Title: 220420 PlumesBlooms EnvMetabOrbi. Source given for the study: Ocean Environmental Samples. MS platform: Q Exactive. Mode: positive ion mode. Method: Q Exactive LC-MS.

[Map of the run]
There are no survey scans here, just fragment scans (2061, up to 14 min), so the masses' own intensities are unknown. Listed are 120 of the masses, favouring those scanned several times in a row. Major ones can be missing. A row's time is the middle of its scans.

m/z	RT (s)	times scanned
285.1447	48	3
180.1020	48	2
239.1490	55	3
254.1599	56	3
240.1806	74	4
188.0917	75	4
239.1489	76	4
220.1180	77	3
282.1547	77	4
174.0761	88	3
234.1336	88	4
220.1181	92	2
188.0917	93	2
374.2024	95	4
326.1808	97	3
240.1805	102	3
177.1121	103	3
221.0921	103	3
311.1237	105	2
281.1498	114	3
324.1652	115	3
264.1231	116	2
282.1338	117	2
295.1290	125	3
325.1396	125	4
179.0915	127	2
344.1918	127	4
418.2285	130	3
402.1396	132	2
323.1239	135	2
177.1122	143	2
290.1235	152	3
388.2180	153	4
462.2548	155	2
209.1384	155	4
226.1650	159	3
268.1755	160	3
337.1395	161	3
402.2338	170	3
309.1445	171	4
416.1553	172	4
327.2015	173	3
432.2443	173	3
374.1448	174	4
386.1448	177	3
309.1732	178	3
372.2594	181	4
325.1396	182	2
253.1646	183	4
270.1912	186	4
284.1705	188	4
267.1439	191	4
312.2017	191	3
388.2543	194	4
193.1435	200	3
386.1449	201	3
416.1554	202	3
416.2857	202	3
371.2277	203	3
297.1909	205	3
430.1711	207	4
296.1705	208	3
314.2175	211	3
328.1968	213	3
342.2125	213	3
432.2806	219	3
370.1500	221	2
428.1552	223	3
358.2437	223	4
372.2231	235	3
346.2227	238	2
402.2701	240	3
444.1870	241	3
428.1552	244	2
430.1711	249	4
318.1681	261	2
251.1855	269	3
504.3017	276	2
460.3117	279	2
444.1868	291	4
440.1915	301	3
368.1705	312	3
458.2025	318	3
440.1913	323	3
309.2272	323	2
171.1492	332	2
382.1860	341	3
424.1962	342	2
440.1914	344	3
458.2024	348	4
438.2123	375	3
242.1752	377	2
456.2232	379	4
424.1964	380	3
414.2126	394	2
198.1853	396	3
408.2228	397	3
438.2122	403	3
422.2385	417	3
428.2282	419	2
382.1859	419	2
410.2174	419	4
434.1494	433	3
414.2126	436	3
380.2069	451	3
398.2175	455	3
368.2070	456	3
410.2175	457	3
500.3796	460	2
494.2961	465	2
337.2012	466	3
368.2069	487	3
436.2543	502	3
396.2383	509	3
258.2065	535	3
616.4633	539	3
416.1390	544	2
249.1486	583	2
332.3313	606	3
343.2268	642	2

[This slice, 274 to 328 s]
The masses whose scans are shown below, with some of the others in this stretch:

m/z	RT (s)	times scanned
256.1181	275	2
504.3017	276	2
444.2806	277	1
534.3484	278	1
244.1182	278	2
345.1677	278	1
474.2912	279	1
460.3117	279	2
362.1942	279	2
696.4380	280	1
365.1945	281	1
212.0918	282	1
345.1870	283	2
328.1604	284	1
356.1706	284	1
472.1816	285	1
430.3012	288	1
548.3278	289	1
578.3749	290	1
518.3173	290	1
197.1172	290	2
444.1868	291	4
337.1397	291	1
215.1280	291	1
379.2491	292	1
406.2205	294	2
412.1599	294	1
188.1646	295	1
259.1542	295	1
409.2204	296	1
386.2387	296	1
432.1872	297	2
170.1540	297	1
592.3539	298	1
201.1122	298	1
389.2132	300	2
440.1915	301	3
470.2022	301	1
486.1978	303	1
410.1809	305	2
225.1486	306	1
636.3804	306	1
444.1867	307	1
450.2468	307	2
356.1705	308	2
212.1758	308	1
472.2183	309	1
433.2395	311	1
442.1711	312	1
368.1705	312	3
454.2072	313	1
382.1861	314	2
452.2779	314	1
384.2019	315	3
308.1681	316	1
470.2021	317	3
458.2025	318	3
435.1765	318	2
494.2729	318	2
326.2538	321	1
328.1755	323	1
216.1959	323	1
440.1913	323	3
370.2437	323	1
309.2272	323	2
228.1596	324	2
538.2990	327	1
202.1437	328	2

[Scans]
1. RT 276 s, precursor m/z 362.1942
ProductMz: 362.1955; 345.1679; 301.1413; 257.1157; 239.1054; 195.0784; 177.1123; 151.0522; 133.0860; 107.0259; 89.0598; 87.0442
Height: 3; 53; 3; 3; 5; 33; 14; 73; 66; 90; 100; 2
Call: [M+NH4]+ of C14H29ClO7; best candidate, uncertain: OCCOCCOCCOCCOCCOCCOCCCl. (p = 0.63). Likely class: Organooxygen compounds.
Structure candidates for C14H29ClO7 [M+NH4]+, most likely first: OCCOCCOCCOCCOCCOCCOCCCl 63%; not listed 37%
Annotated peaks: 89.0598 C4H9O2+; 107.0259 C4H8ClO+; 133.0860 C6H13O3+; 151.0522 C6H12ClO2+; 177.1123 C8H17O4+; 195.0784 C8H16ClO3+; 345.1679 C14H30ClO7+; 362.1955 precursor

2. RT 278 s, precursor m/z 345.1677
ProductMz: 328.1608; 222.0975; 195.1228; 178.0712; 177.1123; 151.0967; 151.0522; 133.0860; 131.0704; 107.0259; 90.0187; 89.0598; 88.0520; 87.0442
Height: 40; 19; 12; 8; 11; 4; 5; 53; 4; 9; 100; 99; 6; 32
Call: Comes out with scan 1, and the two masses fit one molecule, C14H29ClO7, as [M+NH4]+ there and [M+H]+ here. So this ion is probably C14H30ClO7+.
Annotated peaks: 87.0442 C4H7O2+; 89.0598 C4H9O2+; 107.0259 C4H8ClO+; 131.0704 C6H11O3+; 133.0860 C6H13O3+; 151.0522 C6H12ClO2+; 177.1123 C8H17O4+; 195.1228 C8H19O5+

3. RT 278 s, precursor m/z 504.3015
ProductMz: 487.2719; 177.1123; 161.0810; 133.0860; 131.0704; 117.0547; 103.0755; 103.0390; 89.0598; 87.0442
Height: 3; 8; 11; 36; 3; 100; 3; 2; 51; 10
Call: Likely COC(=O)COCCOCCOCCOCCOCCOCCOCCOCCOCCO (C21H42O12, [M+NH4]+). (p = 0.78). Likely class: Carboxylic acids and derivatives.
Structure candidates for C21H42O12 [M+NH4]+, most likely first: COC(=O)COCCOCCOCCOCCOCCOCCOCCOCCOCCO 78%; not listed 22%
Annotated peaks: 87.0442 C4H7O2+; 89.0598 C4H9O2+ from *CCOCCO; 117.0547 C5H9O3+; 133.0860 C6H13O3+ from *CCOCCOCCO; 161.0810 C7H13O4+; 177.1123 C8H17O4+ from *CCOCCOCCOCCO

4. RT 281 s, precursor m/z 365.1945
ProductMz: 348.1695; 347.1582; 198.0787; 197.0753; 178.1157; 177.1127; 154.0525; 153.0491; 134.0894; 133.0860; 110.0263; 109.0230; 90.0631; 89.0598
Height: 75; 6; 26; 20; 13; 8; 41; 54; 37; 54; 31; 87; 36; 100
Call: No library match. No formula scored well. Low-mass fragments fit 133.0860 C6H13O3+, 89.0598 C4H9O2+.

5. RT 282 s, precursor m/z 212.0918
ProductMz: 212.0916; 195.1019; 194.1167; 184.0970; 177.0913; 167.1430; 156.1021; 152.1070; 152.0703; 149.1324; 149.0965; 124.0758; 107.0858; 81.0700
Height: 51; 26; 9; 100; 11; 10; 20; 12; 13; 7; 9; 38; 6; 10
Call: Ion formula C10H14NO4+; adduct and structure open. This scan alone may not settle the call. (p = 0.97).
Annotated peaks: 81.0700 C6H9+; 107.0858 C8H11+; 124.0758 C7H10NO+; 152.0703 C8H10NO2+; 156.1021 C8H14NO2+; 184.0970 C9H14NO3+; 212.0916 precursor

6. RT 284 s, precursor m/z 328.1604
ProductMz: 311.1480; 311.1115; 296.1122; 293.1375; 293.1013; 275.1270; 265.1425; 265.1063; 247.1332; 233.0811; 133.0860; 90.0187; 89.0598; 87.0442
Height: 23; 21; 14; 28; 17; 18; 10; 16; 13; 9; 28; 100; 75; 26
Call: Tentative composition C12H26NO9+. (p = 0.54).
Annotated peaks: 87.0442 C4H7O2+; 89.0598 C4H9O2+; 90.0187 C2H4NO3+; 133.0860 C6H13O3+

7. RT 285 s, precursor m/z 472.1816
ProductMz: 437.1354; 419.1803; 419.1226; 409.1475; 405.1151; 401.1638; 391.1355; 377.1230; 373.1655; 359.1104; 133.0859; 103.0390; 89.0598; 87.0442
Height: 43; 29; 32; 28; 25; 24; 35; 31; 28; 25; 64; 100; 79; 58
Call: Ion formula C21H30NO11+; adduct and structure open. This scan alone may not settle the call. (p = 0.97).
Annotated peaks: 87.0442 C4H7O2+; 89.0598 C4H9O2+; 103.0390 C4H7O3+; 133.0859 C6H13O3+; 377.1230 C19H21O8+; 419.1803 C18H29NO10+•

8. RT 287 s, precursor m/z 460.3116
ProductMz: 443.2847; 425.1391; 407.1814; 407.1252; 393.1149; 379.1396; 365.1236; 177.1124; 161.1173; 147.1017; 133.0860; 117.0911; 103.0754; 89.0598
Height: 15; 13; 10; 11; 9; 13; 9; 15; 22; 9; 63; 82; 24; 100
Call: Tentative composition C20H46NO10+. This scan alone may not settle the call. (p = 0.77).
Structure candidates for C20H42O10 [M+NH4]+, most likely first: PEG-10EO, CCOCCOCCOCCOCCOCCOCCOCCOCCOCCO 28%; OCCOCCOCCOCCOCCCCOCCOCCOCCOCCO 4%; not listed 68%
Annotated peaks: 89.0598 C4H9O2+; 103.0754 C5H11O2+; 117.0911 C6H13O2+; 133.0860 C6H13O3+; 147.1017 C7H15O3+; 161.1173 C8H17O3+; 177.1124 C8H17O4+; 443.2847 C20H43O10+

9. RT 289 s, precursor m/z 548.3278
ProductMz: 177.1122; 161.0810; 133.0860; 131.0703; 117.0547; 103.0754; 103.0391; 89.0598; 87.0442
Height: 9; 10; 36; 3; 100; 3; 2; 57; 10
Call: Likely COC(=O)COCCOCCOCCOCCOCCOCCOCCOCCOCCOCCO (C23H46O13, [M+NH4]+). (p = 0.73). Likely class: Carboxylic acids and derivatives.
Structure candidates for C23H46O13 [M+NH4]+, most likely first: COC(=O)COCCOCCOCCOCCOCCOCCOCCOCCOCCOCCO 73%; O=C(O)CCOCCOCCOCCOCCOCCOCCOCCOCCOCCOCCO 4%; not listed 23%
Annotated peaks: 87.0442 C4H7O2+; 89.0598 C4H9O2+ from *CCOCCO; 117.0547 C5H9O3+; 133.0860 C6H13O3+ from *CCOCCOCCO; 161.0810 C7H13O4+; 177.1122 C8H17O4+ from *CCOCCOCCOCCO

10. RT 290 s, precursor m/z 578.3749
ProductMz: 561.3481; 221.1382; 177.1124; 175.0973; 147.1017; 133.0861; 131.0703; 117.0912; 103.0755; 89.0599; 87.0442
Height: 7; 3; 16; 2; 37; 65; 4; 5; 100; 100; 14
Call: Likely COCCOCCOCCOCCOCCOCCOCCOCCOCCOCCOCCOCCO (C25H52O13, [M+NH4]+). (p = 0.71). Likely class: Organooxygen compounds.
Structure candidates for C25H52O13 [M+NH4]+, most likely first: COCCOCCOCCOCCOCCOCCOCCOCCOCCOCCOCCOCCO 71%; not listed 29%
Annotated peaks: 87.0442 C4H7O2+; 89.0599 C4H9O2+; 103.0755 C5H11O2+ from *CCOCCOC; 117.0912 C6H13O2+; 133.0861 C6H13O3+; 147.1017 C7H15O3+ from *CCOCCOCCOC; 177.1124 C8H17O4+; 561.3481 C25H53O13+

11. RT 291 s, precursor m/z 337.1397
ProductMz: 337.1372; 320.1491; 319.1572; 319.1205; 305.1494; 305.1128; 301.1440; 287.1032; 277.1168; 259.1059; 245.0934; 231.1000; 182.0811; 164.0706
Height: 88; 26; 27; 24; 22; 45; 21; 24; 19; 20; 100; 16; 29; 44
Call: Probably not a sample metabolite as such: calcium adduct ion, CaC10H25N4O6+. (p = 0.56)

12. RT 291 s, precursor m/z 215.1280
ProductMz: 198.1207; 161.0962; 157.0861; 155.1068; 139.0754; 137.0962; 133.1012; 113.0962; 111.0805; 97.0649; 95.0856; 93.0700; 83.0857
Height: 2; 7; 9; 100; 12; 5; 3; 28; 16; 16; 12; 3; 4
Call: [M+H]+ of C11H18O4; best candidate, uncertain: 8,10-dioxoundecanoic acid, CC(=O)CC(=O)CCCCCCC(=O)O. (p = 0.60). Likely class: Keto acids and derivatives.
Structure candidates for C11H18O4 [M+H]+, most likely first: 8,10-dioxoundecanoic acid, CC(=O)CC(=O)CCCCCCC(=O)O 60%; 6,8-dioxononyl acetate, CC(=O)CC(=O)CCCCCOC(C)=O 3%; not listed 37%
Annotated peaks: 95.0856 C7H11+; 97.0649 C6H9O+; 111.0805 C7H11O+; 113.0962 C7H13O+; 137.0962 C9H13O+; 139.0754 C8H11O2+; 155.1068 C9H15O2+; 157.0861 C8H13O3+; 161.0962 C11H13O+

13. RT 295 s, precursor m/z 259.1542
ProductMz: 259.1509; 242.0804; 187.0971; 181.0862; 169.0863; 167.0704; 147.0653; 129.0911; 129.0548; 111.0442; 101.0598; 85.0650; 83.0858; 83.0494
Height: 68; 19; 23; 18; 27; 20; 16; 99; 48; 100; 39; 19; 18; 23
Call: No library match. Tentative formulas, best first: C13H23O5+ 0.80. The first would be C13H22O5 as [M+H]+. Assuming C13H23O5+: peaks explained: 187.0971 C9H15O4+, 181.0862 C10H13O3+, 169.0863 C9H13O3+, 147.0653 C6H11O4+, 129.0911 C7H13O2+, 129.0548 C6H9O3+, 111.0442 C6H7O2+, 101.0598 C5H9O2+, 85.0650 C5H9O+, 83.0858 C6H11+, 83.0494 C5H7O+.

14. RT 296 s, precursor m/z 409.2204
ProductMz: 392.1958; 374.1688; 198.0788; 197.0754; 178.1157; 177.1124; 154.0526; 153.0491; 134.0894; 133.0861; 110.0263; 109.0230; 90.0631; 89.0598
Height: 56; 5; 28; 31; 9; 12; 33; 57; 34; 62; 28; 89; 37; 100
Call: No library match. No formula scored well. Low-mass fragments fit 133.0861 C6H13O3+, 89.0598 C4H9O2+.

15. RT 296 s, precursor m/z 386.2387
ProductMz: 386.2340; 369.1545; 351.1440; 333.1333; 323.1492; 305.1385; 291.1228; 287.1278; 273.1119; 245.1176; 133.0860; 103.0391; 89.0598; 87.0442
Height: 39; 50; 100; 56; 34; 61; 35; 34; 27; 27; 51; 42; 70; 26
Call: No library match. No formula scored well. Low-mass fragments fit 133.0860 C6H13O3+, 103.0391 C4H7O3+, 89.0598 C4H9O2+, 87.0442 C4H7O2+.

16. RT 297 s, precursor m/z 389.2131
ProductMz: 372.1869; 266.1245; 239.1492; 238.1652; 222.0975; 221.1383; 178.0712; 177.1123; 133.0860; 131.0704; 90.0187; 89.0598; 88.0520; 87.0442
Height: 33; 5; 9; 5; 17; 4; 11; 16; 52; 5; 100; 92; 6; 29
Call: Likely formula C14H29NO10 ([M+NH4]+, ion C14H33N2O10+). (p = 0.80).
Structure candidates for C14H29NO10 [M+NH4]+, most likely first: O=[N+]([O-])OCCOCCOCCOCCOCCOCCOCCO (in silico) 14%; not listed 86%
Annotated peaks: 87.0442 C4H7O2+; 89.0598 C4H9O2+; 90.0187 C2H4NO3+; 131.0704 C6H11O3+; 133.0860 C6H13O3+; 177.1123 C8H17O4+; 178.0712 C6H12NO5+; 221.1383 C10H21O5+; 238.1652 C10H24NO5+; 239.1492 C10H23O6+; 372.1869 C14H30NO10+

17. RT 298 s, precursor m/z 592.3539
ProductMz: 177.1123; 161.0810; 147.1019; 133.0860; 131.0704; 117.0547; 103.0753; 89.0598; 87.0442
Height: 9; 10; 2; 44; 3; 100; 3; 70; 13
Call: Likely COC(=O)COCCOCCOCCOCCOCCOCCOCCOCCOCCOCCOCCO (C25H50O14, [M+NH4]+). (p = 0.74). Likely class: Carboxylic acids and derivatives.
Structure candidates for C25H50O14 [M+NH4]+, most likely first: COC(=O)COCCOCCOCCOCCOCCOCCOCCOCCOCCOCCOCCO 74%; not listed 26%
Annotated peaks: 87.0442 C4H7O2+; 89.0598 C4H9O2+ from *CCOCCO; 117.0547 C5H9O3+; 133.0860 C6H13O3+ from *CCOCCOCCO; 161.0810 C7H13O4+; 177.1123 C8H17O4+ from *CCOCCOCCOCCO

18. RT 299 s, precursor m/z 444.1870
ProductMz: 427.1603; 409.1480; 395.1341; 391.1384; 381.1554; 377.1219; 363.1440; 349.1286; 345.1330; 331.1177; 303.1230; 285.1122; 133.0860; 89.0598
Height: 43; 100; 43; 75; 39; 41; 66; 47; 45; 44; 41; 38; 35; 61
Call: Likely formula C20H26O10 ([M+NH4]+, ion C20H30NO10+). (p = 0.98).
Annotated peaks: 89.0598 C4H9O2+; 133.0860 C6H13O3+; 285.1122 C17H17O4+; 303.1230 C17H19O5+; 331.1177 C18H19O6+; 345.1330 C19H21O6+; 349.1286 C18H21O7+; 363.1440 C19H23O7+; 381.1554 C19H25O8+; 391.1384 C20H23O8+; 395.1341 C19H23O9+; 427.1603 C20H27O10+

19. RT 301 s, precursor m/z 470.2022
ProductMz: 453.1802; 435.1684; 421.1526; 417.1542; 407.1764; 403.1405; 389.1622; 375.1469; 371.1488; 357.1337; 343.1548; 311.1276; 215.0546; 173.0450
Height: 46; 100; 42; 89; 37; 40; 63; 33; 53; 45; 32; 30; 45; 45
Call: Likely formula C22H28O10 ([M+NH4]+, ion C22H32NO10+). (p = 0.84).
Annotated peaks: 173.0450 C7H9O5+; 215.0546 C9H11O6+; 311.1276 C19H19O4+; 343.1548 C20H23O5+; 357.1337 C20H21O6+; 371.1488 C21H23O6+; 417.1542 C22H25O8+

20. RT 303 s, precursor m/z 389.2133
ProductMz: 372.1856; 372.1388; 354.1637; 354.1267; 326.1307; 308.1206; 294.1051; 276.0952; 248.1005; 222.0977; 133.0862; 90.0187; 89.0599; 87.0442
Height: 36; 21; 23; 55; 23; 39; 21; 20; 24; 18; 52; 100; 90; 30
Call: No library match. No formula scored well. Low-mass fragments fit 133.0862 C6H13O3+, 89.0599 C4H9O2+, 87.0442 C4H7O2+.

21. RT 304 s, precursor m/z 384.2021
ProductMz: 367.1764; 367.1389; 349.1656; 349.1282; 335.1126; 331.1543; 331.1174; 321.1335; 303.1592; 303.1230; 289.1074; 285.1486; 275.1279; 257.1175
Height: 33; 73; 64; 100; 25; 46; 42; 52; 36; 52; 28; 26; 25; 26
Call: Likely formula C19H26O7 ([M+NH4]+, ion C19H30NO7+). (p = 0.99).
Annotated peaks: 257.1175 C16H17O3+; 275.1279 C16H19O4+; 285.1486 C18H21O3+; 289.1074 C16H17O5+; 303.1230 C17H19O5+; 303.1592 C18H23O4+; 321.1335 C17H21O6+; 331.1543 C19H23O5+; 349.1656 C19H25O6+; 367.1764 C19H27O7+

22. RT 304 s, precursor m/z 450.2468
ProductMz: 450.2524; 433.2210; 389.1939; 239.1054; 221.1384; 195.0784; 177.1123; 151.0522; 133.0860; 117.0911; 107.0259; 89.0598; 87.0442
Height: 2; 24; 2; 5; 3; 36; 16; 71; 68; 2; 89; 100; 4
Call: Likely OCCOCCOCCOCCOCCOCCOCCOCCOCCCl (C18H37ClO9, [M+NH4]+). (p = 0.77). Likely class: Organooxygen compounds.
Structure candidates for C18H37ClO9 [M+NH4]+, most likely first: OCCOCCOCCOCCOCCOCCOCCOCCOCCCl 77%; not listed 23%
Annotated peaks: 87.0442 C4H7O2+; 89.0598 C4H9O2+ from *CCOCCO; 107.0259 C4H8ClO+ from *CCOCCCl; 133.0860 C6H13O3+ from *CCOCCOCCO; 151.0522 C6H12ClO2+ from *CCOCCOCCCl; 177.1123 C8H17O4+ from *CCOCCOCCOCCO; 195.0784 C8H16ClO3+ from *CCOCCOCCOCCCl; 239.1054 C10H20ClO4+ from *CCOCCOCCOCCOCCCl; 433.2210 C18H38ClO9+

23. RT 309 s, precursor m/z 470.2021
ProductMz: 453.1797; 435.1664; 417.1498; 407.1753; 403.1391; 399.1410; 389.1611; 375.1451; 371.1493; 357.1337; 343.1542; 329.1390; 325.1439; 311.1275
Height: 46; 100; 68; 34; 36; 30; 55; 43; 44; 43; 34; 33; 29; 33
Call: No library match. No formula scored well. Neutral losses: H2O + NH3 to 435.1664.

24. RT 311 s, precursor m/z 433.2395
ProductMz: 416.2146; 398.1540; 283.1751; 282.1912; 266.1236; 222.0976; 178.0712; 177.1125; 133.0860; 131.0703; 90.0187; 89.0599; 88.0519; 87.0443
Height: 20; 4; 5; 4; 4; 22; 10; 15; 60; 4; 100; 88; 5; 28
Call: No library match. Tentative formulas, best first: C16H37N2O11+ 0.27. Low-mass fragments fit 133.0860 C6H13O3+, 89.0599 C4H9O2+, 87.0443 C4H7O2+.

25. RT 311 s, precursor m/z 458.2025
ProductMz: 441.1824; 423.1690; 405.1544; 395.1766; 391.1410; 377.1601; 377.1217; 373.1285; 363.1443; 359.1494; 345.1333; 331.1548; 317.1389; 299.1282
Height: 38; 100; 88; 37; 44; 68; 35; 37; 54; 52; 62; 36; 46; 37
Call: Likely formula C21H28O10 ([M+NH4]+, ion C21H32NO10+). (p = 0.97).
Annotated peaks: 299.1282 C18H19O4+; 317.1389 C18H21O5+; 331.1548 C19H23O5+; 345.1333 C19H21O6+; 359.1494 C20H23O6+; 363.1443 C19H23O7+; 373.1285 C20H21O7+; 377.1601 C20H25O7+; 405.1544 C21H25O8+

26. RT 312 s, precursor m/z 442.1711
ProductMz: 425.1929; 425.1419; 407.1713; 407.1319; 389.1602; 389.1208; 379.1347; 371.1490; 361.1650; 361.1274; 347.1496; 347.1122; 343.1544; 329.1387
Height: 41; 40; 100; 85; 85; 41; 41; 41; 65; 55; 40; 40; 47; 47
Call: Likely formula C20H24O10 ([M+NH4]+, ion C20H28NO10+).

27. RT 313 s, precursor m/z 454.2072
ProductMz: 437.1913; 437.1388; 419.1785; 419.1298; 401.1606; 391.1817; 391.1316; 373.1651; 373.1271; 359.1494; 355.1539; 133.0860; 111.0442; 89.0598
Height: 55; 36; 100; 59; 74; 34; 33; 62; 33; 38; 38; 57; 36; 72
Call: Ion formula C22H32NO9+; adduct and structure open. (p = 0.99). Likely class: Prenol lipids.
Annotated peaks: 89.0598 C4H9O2+; 111.0442 C6H7O2+; 133.0860 C6H13O3+; 355.1539 C21H23O5+; 359.1494 C20H23O6+; 373.1651 C21H25O6+; 401.1606 C22H25O7+

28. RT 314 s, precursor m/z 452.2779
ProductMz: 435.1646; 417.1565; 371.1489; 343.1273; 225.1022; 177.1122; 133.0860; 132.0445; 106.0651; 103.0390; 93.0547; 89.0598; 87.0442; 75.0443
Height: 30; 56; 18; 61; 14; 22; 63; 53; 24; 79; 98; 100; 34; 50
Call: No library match. Tentative formulas, best first: C21H43NO7P+ 0.19. Low-mass fragments fit 133.0860 C6H13O3+, 106.0651 C7H8N+, 103.0390 C4H7O3+, 93.0547 C3H9O3+, 89.0598 C4H9O2+, 87.0442 C4H7O2+, 75.0443 C3H7O2+.

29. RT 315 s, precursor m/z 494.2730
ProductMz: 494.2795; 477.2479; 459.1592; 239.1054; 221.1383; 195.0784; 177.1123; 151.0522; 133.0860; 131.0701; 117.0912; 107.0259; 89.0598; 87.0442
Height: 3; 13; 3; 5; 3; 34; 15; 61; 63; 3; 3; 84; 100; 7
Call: [M+NH4]+ of C20H41ClO10; best candidate, uncertain: OCCOCCOCCOCCOCCOCCOCCOCCOCCOCCCl. (p = 0.67). Likely class: Organooxygen compounds.
Structure candidates for C20H41ClO10 [M+NH4]+, most likely first: OCCOCCOCCOCCOCCOCCOCCOCCOCCOCCCl 67%; not listed 33%
Annotated peaks: 87.0442 C4H7O2+; 89.0598 C4H9O2+; 107.0259 C4H8ClO+; 133.0860 C6H13O3+; 151.0522 C6H12ClO2+; 177.1123 C8H17O4+; 195.0784 C8H16ClO3+; 239.1054 C10H20ClO4+; 477.2479 C20H42ClO10+

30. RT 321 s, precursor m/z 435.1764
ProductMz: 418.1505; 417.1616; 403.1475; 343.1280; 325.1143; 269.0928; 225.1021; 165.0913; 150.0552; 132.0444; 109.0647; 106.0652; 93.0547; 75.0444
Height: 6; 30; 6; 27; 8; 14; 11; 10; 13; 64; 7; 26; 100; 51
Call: Likely formula C21H26N2O8 ([M+H]+, ion C21H27N2O8+). (p = 0.84). Likely class: Benzene and substituted derivatives.
Structure candidates for C21H26N2O8 [M+H]+, most likely first: O=C(Nc1ccc(Cc2ccc(NC(=O)OCC(O)CO)cc2)cc1)OCC(O)CO (in silico) 20%; O=C(Nc1ccc(Cc2ccc(NC(=O)OC(CO)CO)cc2)cc1)OC(CO)CO 3%; not listed 77%
Annotated peaks: 75.0444 C3H7O2+; 93.0547 C3H9O3+; 106.0652 C7H8N+; 109.0647 C7H9O+; 132.0444 C8H6NO+; 150.0552 C8H8NO2+; 165.0913 C10H13O2+; 225.1021 C14H13N2O+; 269.0928 C15H13N2O3+; 418.1505 C21H24NO8+

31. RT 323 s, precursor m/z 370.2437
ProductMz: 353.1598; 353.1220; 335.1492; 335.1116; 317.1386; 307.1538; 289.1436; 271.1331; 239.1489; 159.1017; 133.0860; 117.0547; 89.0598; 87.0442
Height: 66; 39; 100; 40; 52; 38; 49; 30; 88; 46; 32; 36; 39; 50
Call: Tentative composition C16H36NO8+. Another ion of the same compound would help confirm this. Some main peaks are unassigned, so the spectrum may be mixed.

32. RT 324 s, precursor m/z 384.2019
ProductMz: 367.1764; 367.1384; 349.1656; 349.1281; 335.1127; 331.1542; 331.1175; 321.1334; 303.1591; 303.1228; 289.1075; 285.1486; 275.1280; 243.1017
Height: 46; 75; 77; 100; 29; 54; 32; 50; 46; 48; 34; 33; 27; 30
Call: Likely formula C19H26O7 ([M+NH4]+, ion C19H30NO7+). (p = 1.00).
Annotated peaks: 275.1280 C16H19O4+; 285.1486 C18H21O3+; 289.1075 C16H17O5+; 303.1228 C17H19O5+; 303.1591 C18H23O4+; 321.1334 C17H21O6+; 331.1542 C19H23O5+; 349.1656 C19H25O6+; 367.1764 C19H27O7+

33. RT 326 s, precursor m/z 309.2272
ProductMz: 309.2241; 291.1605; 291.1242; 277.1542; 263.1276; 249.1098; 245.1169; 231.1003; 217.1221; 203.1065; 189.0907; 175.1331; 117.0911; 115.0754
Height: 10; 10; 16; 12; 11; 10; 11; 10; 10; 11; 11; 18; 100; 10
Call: Likely formula C15H32O6 ([M+H]+, ion C15H33O6+). (p = 0.78).
Structure candidates for C15H32O6 [M+H]+, most likely first: PPG (5), CC(O)COC(C)COC(C)COC(C)COC(C)CO 21%; CC(O)COC(C)COCC(C)OCC(C)OCC(C)O 6%; CC(O)COCC(C)OC(C)COCC(C)OC(C)CO 4%; not listed 69%
Annotated peaks: 115.0754 C6H11O2+; 117.0911 C6H13O2+; 175.1331 C9H19O3+; 309.2241 precursor

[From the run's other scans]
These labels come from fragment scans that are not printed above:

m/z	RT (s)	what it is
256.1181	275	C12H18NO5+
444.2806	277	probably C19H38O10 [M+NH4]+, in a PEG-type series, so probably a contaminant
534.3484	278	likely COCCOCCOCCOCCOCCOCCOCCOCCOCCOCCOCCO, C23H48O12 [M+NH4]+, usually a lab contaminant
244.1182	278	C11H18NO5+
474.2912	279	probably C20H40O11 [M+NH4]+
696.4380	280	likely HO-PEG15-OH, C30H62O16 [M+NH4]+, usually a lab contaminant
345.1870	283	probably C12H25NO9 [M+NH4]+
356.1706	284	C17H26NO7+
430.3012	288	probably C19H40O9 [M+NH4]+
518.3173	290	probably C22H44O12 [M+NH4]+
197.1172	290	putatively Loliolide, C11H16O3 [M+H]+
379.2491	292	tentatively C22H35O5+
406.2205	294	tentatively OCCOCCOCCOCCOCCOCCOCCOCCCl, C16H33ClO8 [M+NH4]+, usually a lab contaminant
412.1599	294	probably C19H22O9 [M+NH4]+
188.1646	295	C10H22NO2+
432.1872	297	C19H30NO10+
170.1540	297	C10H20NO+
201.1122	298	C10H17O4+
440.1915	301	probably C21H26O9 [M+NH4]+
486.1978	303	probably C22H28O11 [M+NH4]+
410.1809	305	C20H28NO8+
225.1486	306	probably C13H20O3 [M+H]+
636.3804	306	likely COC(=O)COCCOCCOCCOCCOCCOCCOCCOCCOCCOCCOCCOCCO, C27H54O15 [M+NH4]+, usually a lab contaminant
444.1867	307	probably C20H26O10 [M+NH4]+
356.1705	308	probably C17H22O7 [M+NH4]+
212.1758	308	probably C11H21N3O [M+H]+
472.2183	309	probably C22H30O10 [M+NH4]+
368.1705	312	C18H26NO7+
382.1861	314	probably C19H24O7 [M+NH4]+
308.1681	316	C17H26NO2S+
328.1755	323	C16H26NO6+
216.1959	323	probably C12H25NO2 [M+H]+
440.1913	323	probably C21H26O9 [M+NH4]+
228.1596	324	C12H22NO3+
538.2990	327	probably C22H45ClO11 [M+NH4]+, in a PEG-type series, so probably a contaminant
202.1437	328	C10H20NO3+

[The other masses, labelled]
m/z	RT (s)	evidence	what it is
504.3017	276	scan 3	likely COC(=O)COCCOCCOCCOCCOCCOCCOCCOCCOCCO, C21H42O12 [M+NH4]+, usually a lab contaminant
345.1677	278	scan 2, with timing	probably [M+H]+ of the molecule that gives 362.1942 (tentatively OCCOCCOCCOCCOCCOCCOCCCl), usually a lab contaminant
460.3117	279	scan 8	tentatively C20H46NO10+
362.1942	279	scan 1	tentatively OCCOCCOCCOCCOCCOCCOCCCl, C14H29ClO7 [M+NH4]+, usually a lab contaminant
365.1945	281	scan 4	no label
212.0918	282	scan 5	probably C10H14NO4+
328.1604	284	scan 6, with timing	probably [M+H]+ of the molecule that gives 345.1870 (C12H25NO9)
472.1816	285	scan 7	probably C21H30NO11+
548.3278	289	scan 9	likely COC(=O)COCCOCCOCCOCCOCCOCCOCCOCCOCCOCCO, C23H46O13 [M+NH4]+, usually a lab contaminant
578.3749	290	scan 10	likely COCCOCCOCCOCCOCCOCCOCCOCCOCCOCCOCCOCCO, C25H52O13 [M+NH4]+, usually a lab contaminant
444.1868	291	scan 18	probably C20H26O10 [M+NH4]+
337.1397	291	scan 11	probably a calcium adduct ion
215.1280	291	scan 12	tentatively 8,10-dioxoundecanoic acid, C11H18O4 [M+H]+
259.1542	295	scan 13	no label
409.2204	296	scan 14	no label
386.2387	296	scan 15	no label
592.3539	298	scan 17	likely COC(=O)COCCOCCOCCOCCOCCOCCOCCOCCOCCOCCOCCO, C25H50O14 [M+NH4]+, usually a lab contaminant
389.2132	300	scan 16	probably C14H29NO10 [M+NH4]+
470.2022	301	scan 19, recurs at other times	probably C22H28O10 [M+NH4]+ (perhaps background, or a peak's tail)
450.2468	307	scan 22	likely OCCOCCOCCOCCOCCOCCOCCOCCOCCCl, C18H37ClO9 [M+NH4]+, usually a lab contaminant
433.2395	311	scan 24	no label
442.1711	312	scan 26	probably C20H24O10 [M+NH4]+
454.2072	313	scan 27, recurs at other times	C22H32NO9+ (perhaps background, or a peak's tail)
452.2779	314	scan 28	no label
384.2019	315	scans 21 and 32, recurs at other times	probably C19H26O7 [M+NH4]+ (perhaps background, or a peak's tail)
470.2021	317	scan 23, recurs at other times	no label (perhaps background, or a peak's tail)
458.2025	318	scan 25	probably C21H28O10 [M+NH4]+
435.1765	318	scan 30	probably C21H26N2O8 [M+H]+
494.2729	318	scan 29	tentatively OCCOCCOCCOCCOCCOCCOCCOCCOCCOCCCl, C20H41ClO10 [M+NH4]+, usually a lab contaminant
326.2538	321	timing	probably [M+NH4]+ of the molecule that gives 309.2272 (C15H32O6)
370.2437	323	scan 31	tentatively C16H36NO8+ (the spectrum may be mixed)
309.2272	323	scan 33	probably C15H32O6 [M+H]+

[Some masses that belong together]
- At 279 s, 2 masses probably come from one molecule, tentatively OCCOCCOCCOCCOCCOCCOCCCl (C14H29ClO7), usually a lab contaminant: 362.1942 [M+NH4]+ and 345.1677 [M+H]+.
- At 283 s, 2 masses probably come from one molecule, C12H25NO9: 345.1870 [M+NH4]+ and 328.1604 [M+H]+.
- At 323 s, 2 masses probably come from one molecule, C15H32O6: 309.2272 [M+H]+ and 326.2538 [M+NH4]+.